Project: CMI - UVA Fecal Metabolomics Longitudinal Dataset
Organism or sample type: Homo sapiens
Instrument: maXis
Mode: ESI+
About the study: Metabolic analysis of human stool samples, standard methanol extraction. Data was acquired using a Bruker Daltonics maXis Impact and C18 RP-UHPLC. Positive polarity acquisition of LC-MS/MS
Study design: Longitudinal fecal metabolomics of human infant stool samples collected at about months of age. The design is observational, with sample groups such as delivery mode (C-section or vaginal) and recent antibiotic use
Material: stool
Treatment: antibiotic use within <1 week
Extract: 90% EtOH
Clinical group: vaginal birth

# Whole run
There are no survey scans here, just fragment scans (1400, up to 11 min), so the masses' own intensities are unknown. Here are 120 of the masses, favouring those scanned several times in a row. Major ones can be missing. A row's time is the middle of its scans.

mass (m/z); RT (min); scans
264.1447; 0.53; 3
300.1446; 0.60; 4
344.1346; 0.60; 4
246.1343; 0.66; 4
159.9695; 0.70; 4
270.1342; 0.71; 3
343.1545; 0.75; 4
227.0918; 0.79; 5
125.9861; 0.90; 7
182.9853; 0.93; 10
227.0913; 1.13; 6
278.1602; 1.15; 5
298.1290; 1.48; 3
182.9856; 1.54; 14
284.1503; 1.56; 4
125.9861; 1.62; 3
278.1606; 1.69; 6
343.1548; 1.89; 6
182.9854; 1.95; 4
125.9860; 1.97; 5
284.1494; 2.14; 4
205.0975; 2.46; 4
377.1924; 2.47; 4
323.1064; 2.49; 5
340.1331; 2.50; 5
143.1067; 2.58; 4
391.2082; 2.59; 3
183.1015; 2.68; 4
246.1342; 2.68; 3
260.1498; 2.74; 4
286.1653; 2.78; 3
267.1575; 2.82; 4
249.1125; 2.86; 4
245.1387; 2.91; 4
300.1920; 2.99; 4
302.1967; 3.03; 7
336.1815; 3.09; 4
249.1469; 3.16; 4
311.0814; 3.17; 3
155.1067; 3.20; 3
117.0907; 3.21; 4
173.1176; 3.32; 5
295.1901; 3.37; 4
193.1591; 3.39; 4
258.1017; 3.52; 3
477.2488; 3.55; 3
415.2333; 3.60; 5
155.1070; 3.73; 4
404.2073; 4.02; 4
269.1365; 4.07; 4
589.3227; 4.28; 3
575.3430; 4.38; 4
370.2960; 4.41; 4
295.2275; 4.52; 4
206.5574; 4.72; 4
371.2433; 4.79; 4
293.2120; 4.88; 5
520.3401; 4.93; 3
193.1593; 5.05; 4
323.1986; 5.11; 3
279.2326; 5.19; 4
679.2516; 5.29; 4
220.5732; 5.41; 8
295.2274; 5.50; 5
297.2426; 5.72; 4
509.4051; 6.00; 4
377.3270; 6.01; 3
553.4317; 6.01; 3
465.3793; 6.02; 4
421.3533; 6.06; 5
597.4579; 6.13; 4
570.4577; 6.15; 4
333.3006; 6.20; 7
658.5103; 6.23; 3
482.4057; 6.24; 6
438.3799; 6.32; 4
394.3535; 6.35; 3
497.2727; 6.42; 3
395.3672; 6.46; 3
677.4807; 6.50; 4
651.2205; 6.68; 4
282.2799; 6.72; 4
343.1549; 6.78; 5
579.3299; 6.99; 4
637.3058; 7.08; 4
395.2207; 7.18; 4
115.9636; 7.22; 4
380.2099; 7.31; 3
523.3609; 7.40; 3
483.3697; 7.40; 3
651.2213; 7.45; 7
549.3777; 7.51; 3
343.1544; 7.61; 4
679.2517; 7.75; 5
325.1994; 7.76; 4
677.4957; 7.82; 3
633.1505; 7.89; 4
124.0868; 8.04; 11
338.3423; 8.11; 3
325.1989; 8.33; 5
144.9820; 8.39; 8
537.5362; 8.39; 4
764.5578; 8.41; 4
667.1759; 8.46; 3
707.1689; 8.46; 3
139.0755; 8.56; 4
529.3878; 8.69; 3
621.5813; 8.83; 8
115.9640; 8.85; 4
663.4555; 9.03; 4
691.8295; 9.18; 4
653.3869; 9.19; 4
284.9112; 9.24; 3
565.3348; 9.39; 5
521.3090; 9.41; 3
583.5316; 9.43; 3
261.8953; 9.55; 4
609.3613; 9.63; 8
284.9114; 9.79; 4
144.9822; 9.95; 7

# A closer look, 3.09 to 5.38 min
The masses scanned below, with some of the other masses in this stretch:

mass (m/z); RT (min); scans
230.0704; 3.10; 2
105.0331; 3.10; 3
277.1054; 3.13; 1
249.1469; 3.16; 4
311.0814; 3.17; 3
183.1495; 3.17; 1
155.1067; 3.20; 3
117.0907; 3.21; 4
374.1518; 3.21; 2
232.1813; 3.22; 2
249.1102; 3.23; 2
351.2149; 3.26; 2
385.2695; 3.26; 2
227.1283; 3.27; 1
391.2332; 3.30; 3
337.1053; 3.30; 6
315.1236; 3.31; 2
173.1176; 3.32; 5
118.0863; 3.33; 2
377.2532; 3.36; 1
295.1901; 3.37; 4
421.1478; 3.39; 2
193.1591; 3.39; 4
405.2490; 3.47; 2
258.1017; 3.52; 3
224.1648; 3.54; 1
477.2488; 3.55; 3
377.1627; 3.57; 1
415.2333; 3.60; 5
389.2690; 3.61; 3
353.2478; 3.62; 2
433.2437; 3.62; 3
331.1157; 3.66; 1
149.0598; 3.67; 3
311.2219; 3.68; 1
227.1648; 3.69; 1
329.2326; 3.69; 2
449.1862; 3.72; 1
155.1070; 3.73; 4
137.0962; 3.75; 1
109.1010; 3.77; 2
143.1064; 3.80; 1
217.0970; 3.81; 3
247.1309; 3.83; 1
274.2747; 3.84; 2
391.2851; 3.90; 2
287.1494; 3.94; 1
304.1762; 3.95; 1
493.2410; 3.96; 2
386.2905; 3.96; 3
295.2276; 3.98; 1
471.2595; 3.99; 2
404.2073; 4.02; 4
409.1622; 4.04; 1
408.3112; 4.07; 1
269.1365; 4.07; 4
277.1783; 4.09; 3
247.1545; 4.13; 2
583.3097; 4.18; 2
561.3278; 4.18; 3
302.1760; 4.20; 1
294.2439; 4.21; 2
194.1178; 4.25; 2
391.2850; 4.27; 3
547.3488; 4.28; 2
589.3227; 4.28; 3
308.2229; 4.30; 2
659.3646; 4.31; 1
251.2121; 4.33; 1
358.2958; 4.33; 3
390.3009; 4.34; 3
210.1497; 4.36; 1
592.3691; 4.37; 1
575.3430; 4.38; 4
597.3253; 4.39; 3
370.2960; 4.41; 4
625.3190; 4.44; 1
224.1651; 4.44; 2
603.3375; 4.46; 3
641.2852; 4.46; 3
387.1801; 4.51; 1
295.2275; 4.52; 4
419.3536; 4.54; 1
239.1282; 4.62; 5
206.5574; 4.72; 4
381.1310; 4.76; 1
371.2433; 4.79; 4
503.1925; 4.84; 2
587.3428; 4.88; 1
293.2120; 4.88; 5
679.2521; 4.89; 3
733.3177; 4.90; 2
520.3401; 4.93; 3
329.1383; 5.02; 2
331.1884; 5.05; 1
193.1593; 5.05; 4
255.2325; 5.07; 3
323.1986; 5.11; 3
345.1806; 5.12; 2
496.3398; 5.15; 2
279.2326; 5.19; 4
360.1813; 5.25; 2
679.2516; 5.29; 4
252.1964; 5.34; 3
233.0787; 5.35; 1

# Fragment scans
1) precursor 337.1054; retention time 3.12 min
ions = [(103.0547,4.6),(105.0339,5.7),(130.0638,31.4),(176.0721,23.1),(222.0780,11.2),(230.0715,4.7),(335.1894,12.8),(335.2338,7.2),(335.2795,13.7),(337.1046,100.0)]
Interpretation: Ion formula probably C18H18NaO5+. A better scan would help confirm this.

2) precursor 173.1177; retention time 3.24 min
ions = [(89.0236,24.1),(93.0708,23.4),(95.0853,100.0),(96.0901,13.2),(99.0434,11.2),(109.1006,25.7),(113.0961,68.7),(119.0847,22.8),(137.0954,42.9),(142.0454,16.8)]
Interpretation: C9H17O3+; most likely C9H16O3 as [M+H]+. No structure assigned. (p = 0.88).
Peak formulas, by exact mass: m/z 89.0236 C3H5O3+ loss of C6H12; m/z 95.0853 C7H11+ loss of C2H6O3; m/z 99.0434 C5H7O2+ loss of C4H10O; m/z 109.1006 C8H13+ loss of CH2O2 + H2O; m/z 113.0961 C7H13O+ loss of C2H4O2; m/z 119.0847 C9H11+ loss of 3 H2O; m/z 137.0954 C9H13O+ loss of 2 H2O
Chance of each structure for C9H16O3 [M+H]+: 14% Prelactone B, CC(C)C1OC(=O)CC(O)C1C; 86% not listed

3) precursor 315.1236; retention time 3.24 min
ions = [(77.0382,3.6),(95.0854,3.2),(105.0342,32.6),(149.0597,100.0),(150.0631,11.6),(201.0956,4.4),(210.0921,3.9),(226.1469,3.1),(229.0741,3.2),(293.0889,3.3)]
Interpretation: Likely Diethylene glycol dibenzoate, O=C(OCCOCCOC(=O)c1ccccc1)c1ccccc1 (C18H18O5, [M+H]+). A better scan would help confirm this. (p = 0.87).
Peak formulas, by exact mass: m/z 105.0342 C7H5O+ benzoyl; m/z 149.0597 C9H9O2+
Chance of each structure for C18H18O5 [M+H]+: 87% Diethylene glycol dibenzoate, O=C(OCCOCCOC(=O)c1ccccc1)c1ccccc1; 13% not listed

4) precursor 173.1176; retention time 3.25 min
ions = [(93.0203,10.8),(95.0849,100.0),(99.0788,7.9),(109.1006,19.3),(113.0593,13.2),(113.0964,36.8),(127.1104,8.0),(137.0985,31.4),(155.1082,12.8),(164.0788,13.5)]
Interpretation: C9H17O3+; most likely C9H16O3 as [M+H]+. No structure assigned. (p = 0.86).
Peak formulas, by exact mass: m/z 95.0849 C7H11+ loss of C2H6O3; m/z 109.1006 C8H13+ loss of CH2O2 + H2O; m/z 113.0593 C6H9O2+ loss of C3H8O; m/z 113.0964 C7H13O+ loss of C2H4O2; m/z 127.1104 C8H15O+ loss of CH2O2
Chance of each structure for C9H16O3 [M+H]+: 6% Prelactone B, CC(C)C1OC(=O)CC(O)C1C; 4% 5-hydroxy-4-methyl-6-propan-2-yloxan-2-one, CC(C)C1OC(=O)CC(C)C1O; 90% not listed

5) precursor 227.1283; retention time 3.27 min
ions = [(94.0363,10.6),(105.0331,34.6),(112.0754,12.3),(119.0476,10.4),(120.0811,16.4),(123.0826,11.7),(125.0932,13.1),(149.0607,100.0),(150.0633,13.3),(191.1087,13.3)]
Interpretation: Small ions: 120.0811 C8H10N+. Commonly read as 120.0811 (phenylalanine immonium), though other structures fit. Formula: undetermined. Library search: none.

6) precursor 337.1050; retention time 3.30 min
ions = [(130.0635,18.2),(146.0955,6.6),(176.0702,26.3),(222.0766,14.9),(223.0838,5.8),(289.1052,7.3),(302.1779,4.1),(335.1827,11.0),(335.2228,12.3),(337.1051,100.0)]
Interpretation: Ion formula probably C18H18NaO5+. This ion alone may not settle the call.

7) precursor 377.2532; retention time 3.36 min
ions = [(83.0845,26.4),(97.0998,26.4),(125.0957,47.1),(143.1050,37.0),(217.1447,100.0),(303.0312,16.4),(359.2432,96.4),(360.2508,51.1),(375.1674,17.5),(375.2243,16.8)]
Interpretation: Ion formula C19H37O7+; adduct and structure open. A better scan would help confirm this.

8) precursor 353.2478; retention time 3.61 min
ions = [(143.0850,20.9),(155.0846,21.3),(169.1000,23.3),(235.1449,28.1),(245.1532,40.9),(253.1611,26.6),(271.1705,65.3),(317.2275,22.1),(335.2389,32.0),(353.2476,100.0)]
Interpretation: Ion formula C24H33O2+; adduct and structure open. (p = 1.00). Likely class: Steroids and steroid derivatives. Possibly formed in the source.
Peak formulas, by exact mass: m/z 143.0850 C11H11+; m/z 155.0846 C12H11+; m/z 169.1000 C13H13+; m/z 245.1532 C16H21O2+; m/z 317.2275 C24H29+ loss of 2 H2O; m/z 353.2476 C24H33O2+ precursor

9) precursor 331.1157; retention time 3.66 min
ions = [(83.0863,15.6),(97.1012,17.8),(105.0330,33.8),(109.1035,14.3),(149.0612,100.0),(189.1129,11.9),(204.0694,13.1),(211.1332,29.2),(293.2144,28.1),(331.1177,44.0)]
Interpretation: Ion formula probably C16H20NaO6+.

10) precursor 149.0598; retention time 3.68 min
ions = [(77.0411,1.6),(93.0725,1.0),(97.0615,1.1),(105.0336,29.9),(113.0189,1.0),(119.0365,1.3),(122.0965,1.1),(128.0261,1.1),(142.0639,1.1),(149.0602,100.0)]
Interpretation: C9H9O2+; most likely C9H8O2 as [M+H]+. No structure assigned. (p = 0.89).
Peak formulas, by exact mass: m/z 105.0336 C7H5O+ loss of C2H4O; m/z 149.0602 C9H9O2+ precursor
Chance of each structure for C9H8O2 [M+H]+: 12% Vinyl benzoate, C=COC(=O)c1ccccc1; 10% Cinnamic acid, O=C(O)C=Cc1ccccc1; 78% not listed

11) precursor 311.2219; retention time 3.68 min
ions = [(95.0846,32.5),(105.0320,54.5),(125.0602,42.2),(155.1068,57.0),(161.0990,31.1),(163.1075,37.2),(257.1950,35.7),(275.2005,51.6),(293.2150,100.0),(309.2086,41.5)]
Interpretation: Neutral losses: 2 H2O to 275.2005. Small ions: 155.1068 C9H15O2+, 125.0602 C7H9O2+, 95.0846 C7H11+. Formula: undetermined. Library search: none.

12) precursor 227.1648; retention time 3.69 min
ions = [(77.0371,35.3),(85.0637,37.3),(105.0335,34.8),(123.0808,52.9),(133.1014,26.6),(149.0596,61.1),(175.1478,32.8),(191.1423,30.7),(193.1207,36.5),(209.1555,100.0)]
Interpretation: Ion formula probably C13H23O3+. Some main peaks are unassigned, so the spectrum may be mixed.

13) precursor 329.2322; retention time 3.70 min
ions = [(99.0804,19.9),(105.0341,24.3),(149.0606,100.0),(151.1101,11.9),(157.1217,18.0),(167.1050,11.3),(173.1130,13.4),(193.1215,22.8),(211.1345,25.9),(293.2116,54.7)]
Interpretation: Ion formula C18H33O5+; adduct and structure open. A better scan would help confirm this.

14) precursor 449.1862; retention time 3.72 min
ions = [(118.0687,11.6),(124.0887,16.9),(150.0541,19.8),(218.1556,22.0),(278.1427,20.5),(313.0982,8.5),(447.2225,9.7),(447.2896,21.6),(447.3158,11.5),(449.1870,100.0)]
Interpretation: C21H29N4O5S+; most likely C21H28N4O5S as [M+H]+. No structure assigned. A better scan would help confirm this. (p = 0.75).
Peak formulas, by exact mass: m/z 118.0687 C5H12NS+; m/z 150.0541 C8H8NO2+; m/z 278.1427 C12H24NO4S+; m/z 313.0982 C17H17N2O2S+; m/z 449.1870 C21H29N4O5S+ precursor

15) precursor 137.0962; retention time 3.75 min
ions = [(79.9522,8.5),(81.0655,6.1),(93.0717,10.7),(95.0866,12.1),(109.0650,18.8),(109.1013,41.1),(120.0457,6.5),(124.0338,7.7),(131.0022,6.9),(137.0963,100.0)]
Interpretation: Ion formula C9H13O+; adduct and structure open. A better scan would help confirm this.

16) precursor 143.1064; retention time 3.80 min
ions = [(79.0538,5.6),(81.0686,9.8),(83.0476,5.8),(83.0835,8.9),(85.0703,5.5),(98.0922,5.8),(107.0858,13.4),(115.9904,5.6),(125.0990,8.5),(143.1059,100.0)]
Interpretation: C8H15O2+; most likely C8H14O2 as [M+H]+. No structure assigned.

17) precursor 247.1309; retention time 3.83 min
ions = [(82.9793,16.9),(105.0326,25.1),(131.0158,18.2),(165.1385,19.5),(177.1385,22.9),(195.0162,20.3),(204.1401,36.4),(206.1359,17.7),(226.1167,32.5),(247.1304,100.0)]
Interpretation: Ion formula probably C13H20NaO3+. Some main peaks are unassigned, so the spectrum may be mixed.

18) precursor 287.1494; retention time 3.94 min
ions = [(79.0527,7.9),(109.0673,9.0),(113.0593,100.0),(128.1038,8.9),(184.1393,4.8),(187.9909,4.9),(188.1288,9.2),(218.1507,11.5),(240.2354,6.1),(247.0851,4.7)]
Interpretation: Ion formula probably C14H23O6+. (p = 0.58).
Peak formulas, by exact mass: m/z 113.0593 C6H9O2+
Chance of each structure for C14H22O6 [M+H]+: 38% C=C(C)C(=O)OCCOCCOCCOC(=O)C(=C)C; 62% not listed

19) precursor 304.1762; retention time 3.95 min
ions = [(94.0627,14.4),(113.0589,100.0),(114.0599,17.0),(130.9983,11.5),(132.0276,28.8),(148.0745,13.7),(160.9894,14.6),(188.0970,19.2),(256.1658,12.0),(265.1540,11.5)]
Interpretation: Ion formula probably C14H26NO6+.

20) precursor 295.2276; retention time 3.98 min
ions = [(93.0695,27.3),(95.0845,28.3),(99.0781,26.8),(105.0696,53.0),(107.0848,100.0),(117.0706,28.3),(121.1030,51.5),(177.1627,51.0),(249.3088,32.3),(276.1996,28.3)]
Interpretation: Small ions: 107.0848 C8H11+, 105.0696 C8H9+, 95.0845 C7H11+, 93.0695 C7H9+. Formula: undetermined. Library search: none.

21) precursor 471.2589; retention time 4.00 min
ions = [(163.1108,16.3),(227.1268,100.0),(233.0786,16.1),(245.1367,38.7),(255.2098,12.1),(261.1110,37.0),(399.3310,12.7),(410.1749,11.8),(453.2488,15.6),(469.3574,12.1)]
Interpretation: Ion formula probably C24H39O9+. (p = 0.69).
Peak formulas, by exact mass: m/z 163.1108 C11H15O+; m/z 227.1268 C12H19O4+; m/z 245.1367 C12H21O5+; m/z 255.2098 C19H27+; m/z 453.2488 C24H37O8+ loss of H2O

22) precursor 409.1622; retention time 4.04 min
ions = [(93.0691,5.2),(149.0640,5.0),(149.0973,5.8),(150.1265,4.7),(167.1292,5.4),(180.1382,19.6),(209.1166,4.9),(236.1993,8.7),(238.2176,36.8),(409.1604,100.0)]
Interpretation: Ion formula probably C22H26NaO6+. A better scan would help confirm this.

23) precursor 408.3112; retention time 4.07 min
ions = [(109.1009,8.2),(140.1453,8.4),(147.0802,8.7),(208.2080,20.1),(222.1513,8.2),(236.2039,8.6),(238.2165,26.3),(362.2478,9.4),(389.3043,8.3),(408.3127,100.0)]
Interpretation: Ion formula probably C24H42NO4+.

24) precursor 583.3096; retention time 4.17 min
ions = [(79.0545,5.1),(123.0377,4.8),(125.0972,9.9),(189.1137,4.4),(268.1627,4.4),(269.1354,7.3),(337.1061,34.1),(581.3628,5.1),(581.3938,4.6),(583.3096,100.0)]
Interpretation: Ion formula C28H48NaO11+; adduct and structure open. This ion alone may not settle the call.

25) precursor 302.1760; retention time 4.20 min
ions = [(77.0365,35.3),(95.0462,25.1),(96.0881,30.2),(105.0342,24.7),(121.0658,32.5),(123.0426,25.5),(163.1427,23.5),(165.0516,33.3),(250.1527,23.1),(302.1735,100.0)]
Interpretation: Ion formula probably C18H24NO3+. Some main peaks are unassigned, so the spectrum may be mixed.

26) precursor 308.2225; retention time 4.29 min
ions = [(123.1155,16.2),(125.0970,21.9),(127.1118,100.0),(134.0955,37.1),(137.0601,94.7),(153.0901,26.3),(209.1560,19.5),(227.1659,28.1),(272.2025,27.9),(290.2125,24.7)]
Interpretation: C18H30NO3+; most likely C18H29NO3 as [M+H]+. No structure assigned. (p = 0.81).
Peak formulas, by exact mass: m/z 123.1155 C9H15+; m/z 127.1118 C8H15O+; m/z 134.0955 C9H12N+; m/z 137.0601 C8H9O2+; m/z 153.0901 C9H13O2+; m/z 227.1659 C16H21N+•; m/z 290.2125 C18H28NO2+ loss of H2O
Chance of each structure for C18H29NO3 [M+H]+: 14% N-[(4-hydroxy-3-methoxyphenyl)methyl]-7-methylnonanamide, CCC(C)CCCCCC(=O)NCc1ccc(O)c(OC)c1; 11% 3-(4-hydroxy-3-methoxyphenyl)-N-octylpropanamide, CCCCCCCCNC(=O)CCc1ccc(O)c(OC)c1; 5% N-[(3-ethoxy-4-methoxyphenyl)methyl]octanamide, CCCCCCCC(=O)NCc1ccc(OC)c(OCC)c1; 4% n-vanillyldecanamide, CCCCCCCCCC(=O)NCc1ccc(O)c(OC)c1; 66% not listed

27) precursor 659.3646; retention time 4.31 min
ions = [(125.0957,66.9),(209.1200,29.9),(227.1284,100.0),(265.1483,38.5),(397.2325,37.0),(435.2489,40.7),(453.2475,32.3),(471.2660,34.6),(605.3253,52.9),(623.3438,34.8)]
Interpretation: Ion formula probably C33H55O13+. A better scan would help confirm this.

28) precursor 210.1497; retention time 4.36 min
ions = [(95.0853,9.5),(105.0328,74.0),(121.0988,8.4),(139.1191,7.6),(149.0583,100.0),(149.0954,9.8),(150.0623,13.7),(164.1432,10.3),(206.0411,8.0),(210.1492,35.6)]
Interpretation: C12H20NO2+; most likely C12H19NO2 as [M+H]+. No structure assigned.

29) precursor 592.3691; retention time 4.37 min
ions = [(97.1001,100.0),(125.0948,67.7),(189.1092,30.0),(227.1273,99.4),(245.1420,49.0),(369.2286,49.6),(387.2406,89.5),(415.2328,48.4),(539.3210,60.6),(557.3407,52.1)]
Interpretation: Ion formula C29H54NO11+; adduct and structure open. A better scan would help confirm this. (p = 0.91).
Peak formulas, by exact mass: m/z 97.1001 C7H13+; m/z 125.0948 C8H13O+; m/z 227.1273 C12H19O4+; m/z 245.1420 C15H19NO2+•; m/z 369.2286 C20H33O6+; m/z 415.2328 C21H35O8+; m/z 539.3210 C29H47O9+ loss of 2 H2O + NH3

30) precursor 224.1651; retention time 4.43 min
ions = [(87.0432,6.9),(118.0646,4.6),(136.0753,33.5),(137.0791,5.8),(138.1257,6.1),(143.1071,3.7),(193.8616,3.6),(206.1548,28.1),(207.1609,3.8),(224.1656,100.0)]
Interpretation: C13H22NO2+; most likely C13H21NO2 as [M+H]+. No structure assigned. (p = 0.81).
Peak formulas, by exact mass: m/z 87.0432 C4H7O2+; m/z 118.0646 C8H8N+; m/z 136.0753 C8H10NO+ loss of C5H12O; m/z 143.1071 C8H15O2+ loss of C5H7N; m/z 206.1548 C13H20NO+ loss of H2O; m/z 224.1656 C13H22NO2+ precursor

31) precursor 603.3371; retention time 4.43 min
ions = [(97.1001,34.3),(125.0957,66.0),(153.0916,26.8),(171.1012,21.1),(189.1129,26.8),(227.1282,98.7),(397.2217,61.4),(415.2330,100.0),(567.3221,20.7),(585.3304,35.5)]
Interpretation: Ion formula probably C30H51O12+.
Peak formulas, by exact mass: m/z 97.1001 C7H13+; m/z 125.0957 C8H13O+; m/z 153.0916 C9H13O2+; m/z 171.1012 C9H15O3+; m/z 189.1129 C9H17O4+; m/z 227.1282 C12H19O4+; m/z 397.2217 C21H33O7+; m/z 415.2330 C21H35O8+

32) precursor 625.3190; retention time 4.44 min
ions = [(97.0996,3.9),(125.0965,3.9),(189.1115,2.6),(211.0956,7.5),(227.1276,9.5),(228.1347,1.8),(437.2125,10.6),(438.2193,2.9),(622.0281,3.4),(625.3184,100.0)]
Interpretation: Ion formula probably C30H50NaO12+.
Peak formulas, by exact mass: m/z 125.0965 C8H13O+; m/z 189.1115 C9H17O4+; m/z 211.0956 C11H15O4+; m/z 227.1276 C12H19O4+; m/z 437.2125 C21H34NaO8+; m/z 438.2193 C21H35NaO8+•; m/z 625.3184 C30H50NaO12+ precursor

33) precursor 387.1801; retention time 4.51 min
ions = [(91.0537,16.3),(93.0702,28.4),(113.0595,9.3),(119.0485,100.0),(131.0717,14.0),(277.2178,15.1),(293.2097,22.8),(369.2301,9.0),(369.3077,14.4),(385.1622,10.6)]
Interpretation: Ion formula probably C22H27O6+. (p = 0.82).
Peak formulas, by exact mass: m/z 91.0537 C7H7+; m/z 93.0702 C7H9+; m/z 113.0595 C6H9O2+; m/z 119.0485 C8H7O+
Chance of each structure for C22H26O6 [M+H]+: 21% O=C(Cc1ccccc1)c1ccc2c(c1)OCCOCCOCCOCCO2; 79% not listed

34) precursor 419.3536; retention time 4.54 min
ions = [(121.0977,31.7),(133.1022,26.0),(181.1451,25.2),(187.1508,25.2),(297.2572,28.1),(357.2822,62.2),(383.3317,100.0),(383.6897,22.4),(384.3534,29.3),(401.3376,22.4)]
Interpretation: Neutral losses: 2 H2O to 383.3317. Formula: undetermined. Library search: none.

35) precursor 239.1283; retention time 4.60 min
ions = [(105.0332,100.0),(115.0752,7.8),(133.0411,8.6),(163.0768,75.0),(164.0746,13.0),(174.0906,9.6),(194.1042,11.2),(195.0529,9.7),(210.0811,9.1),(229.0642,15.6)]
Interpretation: C13H19O4+; most likely C13H18O4 as [M+H]+. No structure assigned.

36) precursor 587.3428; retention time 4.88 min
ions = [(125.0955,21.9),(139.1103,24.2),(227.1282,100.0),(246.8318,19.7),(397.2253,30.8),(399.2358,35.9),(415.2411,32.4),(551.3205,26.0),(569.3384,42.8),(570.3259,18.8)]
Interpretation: Ion formula probably C30H51O11+. A better scan would help confirm this.

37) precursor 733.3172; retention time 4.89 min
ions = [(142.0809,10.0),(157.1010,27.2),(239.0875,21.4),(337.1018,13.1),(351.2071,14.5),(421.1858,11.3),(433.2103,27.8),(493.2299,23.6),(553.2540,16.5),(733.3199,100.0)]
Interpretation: Neutral losses: C6H12O6 to 553.2540. Small ions: 157.1010 C12H13+. Formula: undetermined. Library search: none.

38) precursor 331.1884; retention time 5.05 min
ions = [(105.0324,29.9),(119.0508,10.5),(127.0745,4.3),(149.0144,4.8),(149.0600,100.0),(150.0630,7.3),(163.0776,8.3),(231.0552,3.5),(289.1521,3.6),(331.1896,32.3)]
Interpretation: Ion formula probably C18H28NaO4+. A better scan would help confirm this. (p = 0.81).
Peak formulas, by exact mass: m/z 105.0324 C7H5O+; m/z 127.0745 C7H11O2+; m/z 149.0600 C9H9O2+; m/z 331.1896 C18H28NaO4+ precursor

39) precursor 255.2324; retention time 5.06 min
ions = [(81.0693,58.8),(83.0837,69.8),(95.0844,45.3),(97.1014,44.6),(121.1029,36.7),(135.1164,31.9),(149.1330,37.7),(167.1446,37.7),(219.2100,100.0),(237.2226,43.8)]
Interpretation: Ion formula C16H31O2+; adduct and structure open. A better scan would help confirm this.

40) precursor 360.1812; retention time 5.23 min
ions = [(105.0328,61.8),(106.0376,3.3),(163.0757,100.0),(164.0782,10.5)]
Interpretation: Likely Di(propylene glycol) dibenzoate, CC(COCC(C)OC(=O)c1ccccc1)OC(=O)c1ccccc1 or a close isomer (C20H22O5, [M+NH4]+). (p = 0.83). Likely class: Benzene and substituted derivatives.
Peak formulas, by exact mass: m/z 105.0328 C7H5O+; m/z 163.0757 C10H11O2+
Chance of each structure for C20H22O5 [M+NH4]+: 31% Di(propylene glycol) dibenzoate, CC(COCC(C)OC(=O)c1ccccc1)OC(=O)c1ccccc1; 14% 2-(2-benzoyloxypropoxy)propyl benzoate, CC(COC(=O)c1ccccc1)OCC(C)OC(=O)c1ccccc1; 6% 2-(1-benzoyloxypropan-2-yloxy)propyl benzoate, CC(COC(=O)c1ccccc1)OC(C)COC(=O)c1ccccc1; 4% 3-(3-benzoyloxypropoxy)propyl benzoate, O=C(OCCCOCCCOC(=O)c1ccccc1)c1ccccc1; 45% not listed

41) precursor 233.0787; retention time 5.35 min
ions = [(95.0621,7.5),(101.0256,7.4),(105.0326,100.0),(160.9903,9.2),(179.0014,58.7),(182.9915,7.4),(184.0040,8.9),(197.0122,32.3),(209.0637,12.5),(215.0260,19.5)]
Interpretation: Ion formula probably C11H14NaO4+. A better scan would help confirm this.

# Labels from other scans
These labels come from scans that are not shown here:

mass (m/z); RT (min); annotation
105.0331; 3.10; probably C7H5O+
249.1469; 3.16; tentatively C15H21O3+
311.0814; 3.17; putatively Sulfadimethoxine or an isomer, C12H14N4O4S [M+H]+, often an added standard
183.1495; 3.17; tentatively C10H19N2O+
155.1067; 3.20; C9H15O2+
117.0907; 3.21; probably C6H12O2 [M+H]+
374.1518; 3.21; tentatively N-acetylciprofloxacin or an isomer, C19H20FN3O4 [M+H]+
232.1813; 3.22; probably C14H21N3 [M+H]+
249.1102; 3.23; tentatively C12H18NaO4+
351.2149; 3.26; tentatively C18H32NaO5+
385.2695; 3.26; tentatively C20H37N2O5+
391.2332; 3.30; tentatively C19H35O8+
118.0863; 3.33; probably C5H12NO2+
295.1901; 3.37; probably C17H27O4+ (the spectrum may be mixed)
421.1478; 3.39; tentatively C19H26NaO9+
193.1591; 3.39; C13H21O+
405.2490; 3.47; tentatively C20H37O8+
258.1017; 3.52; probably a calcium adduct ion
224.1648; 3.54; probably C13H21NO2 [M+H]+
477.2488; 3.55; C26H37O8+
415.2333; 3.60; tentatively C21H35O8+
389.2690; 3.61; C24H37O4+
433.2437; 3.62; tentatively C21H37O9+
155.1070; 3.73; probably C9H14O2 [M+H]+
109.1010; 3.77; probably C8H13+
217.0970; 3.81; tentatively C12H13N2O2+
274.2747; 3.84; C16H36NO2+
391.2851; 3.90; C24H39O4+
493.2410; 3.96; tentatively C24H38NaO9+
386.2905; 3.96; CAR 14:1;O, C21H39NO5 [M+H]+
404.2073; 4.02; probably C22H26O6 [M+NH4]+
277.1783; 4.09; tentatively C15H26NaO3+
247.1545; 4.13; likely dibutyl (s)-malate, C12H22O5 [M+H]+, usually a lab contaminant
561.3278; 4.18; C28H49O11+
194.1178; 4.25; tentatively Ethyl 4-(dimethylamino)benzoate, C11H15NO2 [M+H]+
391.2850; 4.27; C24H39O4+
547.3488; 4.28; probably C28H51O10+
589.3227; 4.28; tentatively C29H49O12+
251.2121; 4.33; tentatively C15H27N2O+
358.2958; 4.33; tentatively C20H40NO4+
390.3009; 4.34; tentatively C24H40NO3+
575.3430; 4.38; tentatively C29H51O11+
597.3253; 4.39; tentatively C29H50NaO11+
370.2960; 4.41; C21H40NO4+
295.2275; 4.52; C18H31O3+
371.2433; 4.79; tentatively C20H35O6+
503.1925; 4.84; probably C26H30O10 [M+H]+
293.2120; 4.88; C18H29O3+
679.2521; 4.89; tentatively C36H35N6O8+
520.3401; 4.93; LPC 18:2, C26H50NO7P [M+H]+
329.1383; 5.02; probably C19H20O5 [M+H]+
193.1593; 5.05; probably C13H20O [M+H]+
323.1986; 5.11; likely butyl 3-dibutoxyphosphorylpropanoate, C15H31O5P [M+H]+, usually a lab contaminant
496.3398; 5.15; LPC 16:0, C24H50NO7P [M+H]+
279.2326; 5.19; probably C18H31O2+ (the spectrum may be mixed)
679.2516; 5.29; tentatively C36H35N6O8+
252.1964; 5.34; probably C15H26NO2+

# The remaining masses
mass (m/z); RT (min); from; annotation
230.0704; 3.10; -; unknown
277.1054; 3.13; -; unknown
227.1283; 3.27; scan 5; unknown
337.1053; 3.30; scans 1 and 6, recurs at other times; tentatively C18H18NaO5+ (perhaps background, or a peak's tail)
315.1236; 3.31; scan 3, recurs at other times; likely Diethylene glycol dibenzoate, C18H18O5 [M+H]+, usually a lab contaminant (perhaps background, or a peak's tail)
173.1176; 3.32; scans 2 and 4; probably C9H16O3 [M+H]+
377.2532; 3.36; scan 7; probably C19H37O7+
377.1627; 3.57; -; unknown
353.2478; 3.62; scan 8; C24H33O2+
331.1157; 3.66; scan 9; tentatively C16H20NaO6+
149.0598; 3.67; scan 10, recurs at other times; probably C9H8O2 [M+H]+ (perhaps background, or a peak's tail)
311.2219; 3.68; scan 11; unknown
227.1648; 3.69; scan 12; tentatively C13H23O3+ (the spectrum may be mixed)
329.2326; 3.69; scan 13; probably C18H33O5+
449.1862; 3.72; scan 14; probably C21H28N4O5S [M+H]+
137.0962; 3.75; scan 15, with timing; probably [M+H-H2O]+ of the molecule that gives 155.1070 (C9H14O2)
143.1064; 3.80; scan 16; probably C8H14O2 [M+H]+
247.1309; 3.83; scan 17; tentatively C13H20NaO3+ (the spectrum may be mixed)
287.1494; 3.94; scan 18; tentatively C14H23O6+
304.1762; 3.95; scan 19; tentatively C14H26NO6+
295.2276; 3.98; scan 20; unknown
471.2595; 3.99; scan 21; tentatively C24H39O9+
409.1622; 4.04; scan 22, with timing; probably [M+Na]+ of the molecule that gives 404.2073 (C22H26O6)
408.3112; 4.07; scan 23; tentatively C24H42NO4+
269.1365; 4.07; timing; probably [M+Na]+ of the molecule that gives 247.1545 (likely dibutyl (s)-malate), usually a lab contaminant
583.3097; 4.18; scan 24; probably C28H48NaO11+
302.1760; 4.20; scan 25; tentatively C18H24NO3+ (the spectrum may be mixed)
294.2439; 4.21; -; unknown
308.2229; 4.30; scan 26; probably C18H29NO3 [M+H]+
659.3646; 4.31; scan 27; tentatively C33H55O13+
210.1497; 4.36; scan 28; probably C12H19NO2 [M+H]+
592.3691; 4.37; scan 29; probably C29H54NO11+
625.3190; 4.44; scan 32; tentatively C30H50NaO12+
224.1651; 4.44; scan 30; probably C13H21NO2 [M+H]+
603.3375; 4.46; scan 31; tentatively C30H51O12+
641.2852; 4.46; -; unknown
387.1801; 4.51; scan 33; tentatively C22H27O6+
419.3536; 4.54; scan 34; unknown
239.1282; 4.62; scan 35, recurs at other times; probably C13H18O4 [M+H]+ (perhaps background, or a peak's tail)
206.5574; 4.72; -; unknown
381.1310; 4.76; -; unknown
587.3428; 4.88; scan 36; tentatively C30H51O11+
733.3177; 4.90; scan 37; unknown
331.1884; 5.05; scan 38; tentatively C18H28NaO4+
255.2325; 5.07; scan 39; probably C16H31O2+
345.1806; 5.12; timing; probably [M+Na]+ of the molecule that gives 323.1986 (likely butyl 3-dibutoxyphosphorylpropanoate), usually a lab contaminant
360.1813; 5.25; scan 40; likely Di(propylene glycol) dibenzoate or an isomer, C20H22O5 [M+NH4]+, usually a lab contaminant
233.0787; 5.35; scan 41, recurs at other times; tentatively C11H14NaO4+ (perhaps background, or a peak's tail)

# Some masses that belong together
- At 3.73 min, 2 masses probably come from one molecule, C9H14O2: 155.1070 [M+H]+ and 137.0962 [M+H-H2O]+.
- At 4.02 min, 2 masses probably come from one molecule, C22H26O6: 404.2073 [M+NH4]+ and 409.1622 [M+Na]+.
- At 4.13 min, 2 masses probably come from one molecule, likely dibutyl (s)-malate (C12H22O5), usually a lab contaminant: 247.1545 [M+H]+ and 269.1365 [M+Na]+.
- At 5.11 min, 2 masses probably come from one molecule, likely butyl 3-dibutoxyphosphorylpropanoate (C15H31O5P), usually a lab contaminant: 323.1986 [M+H]+ and 345.1806 [M+Na]+.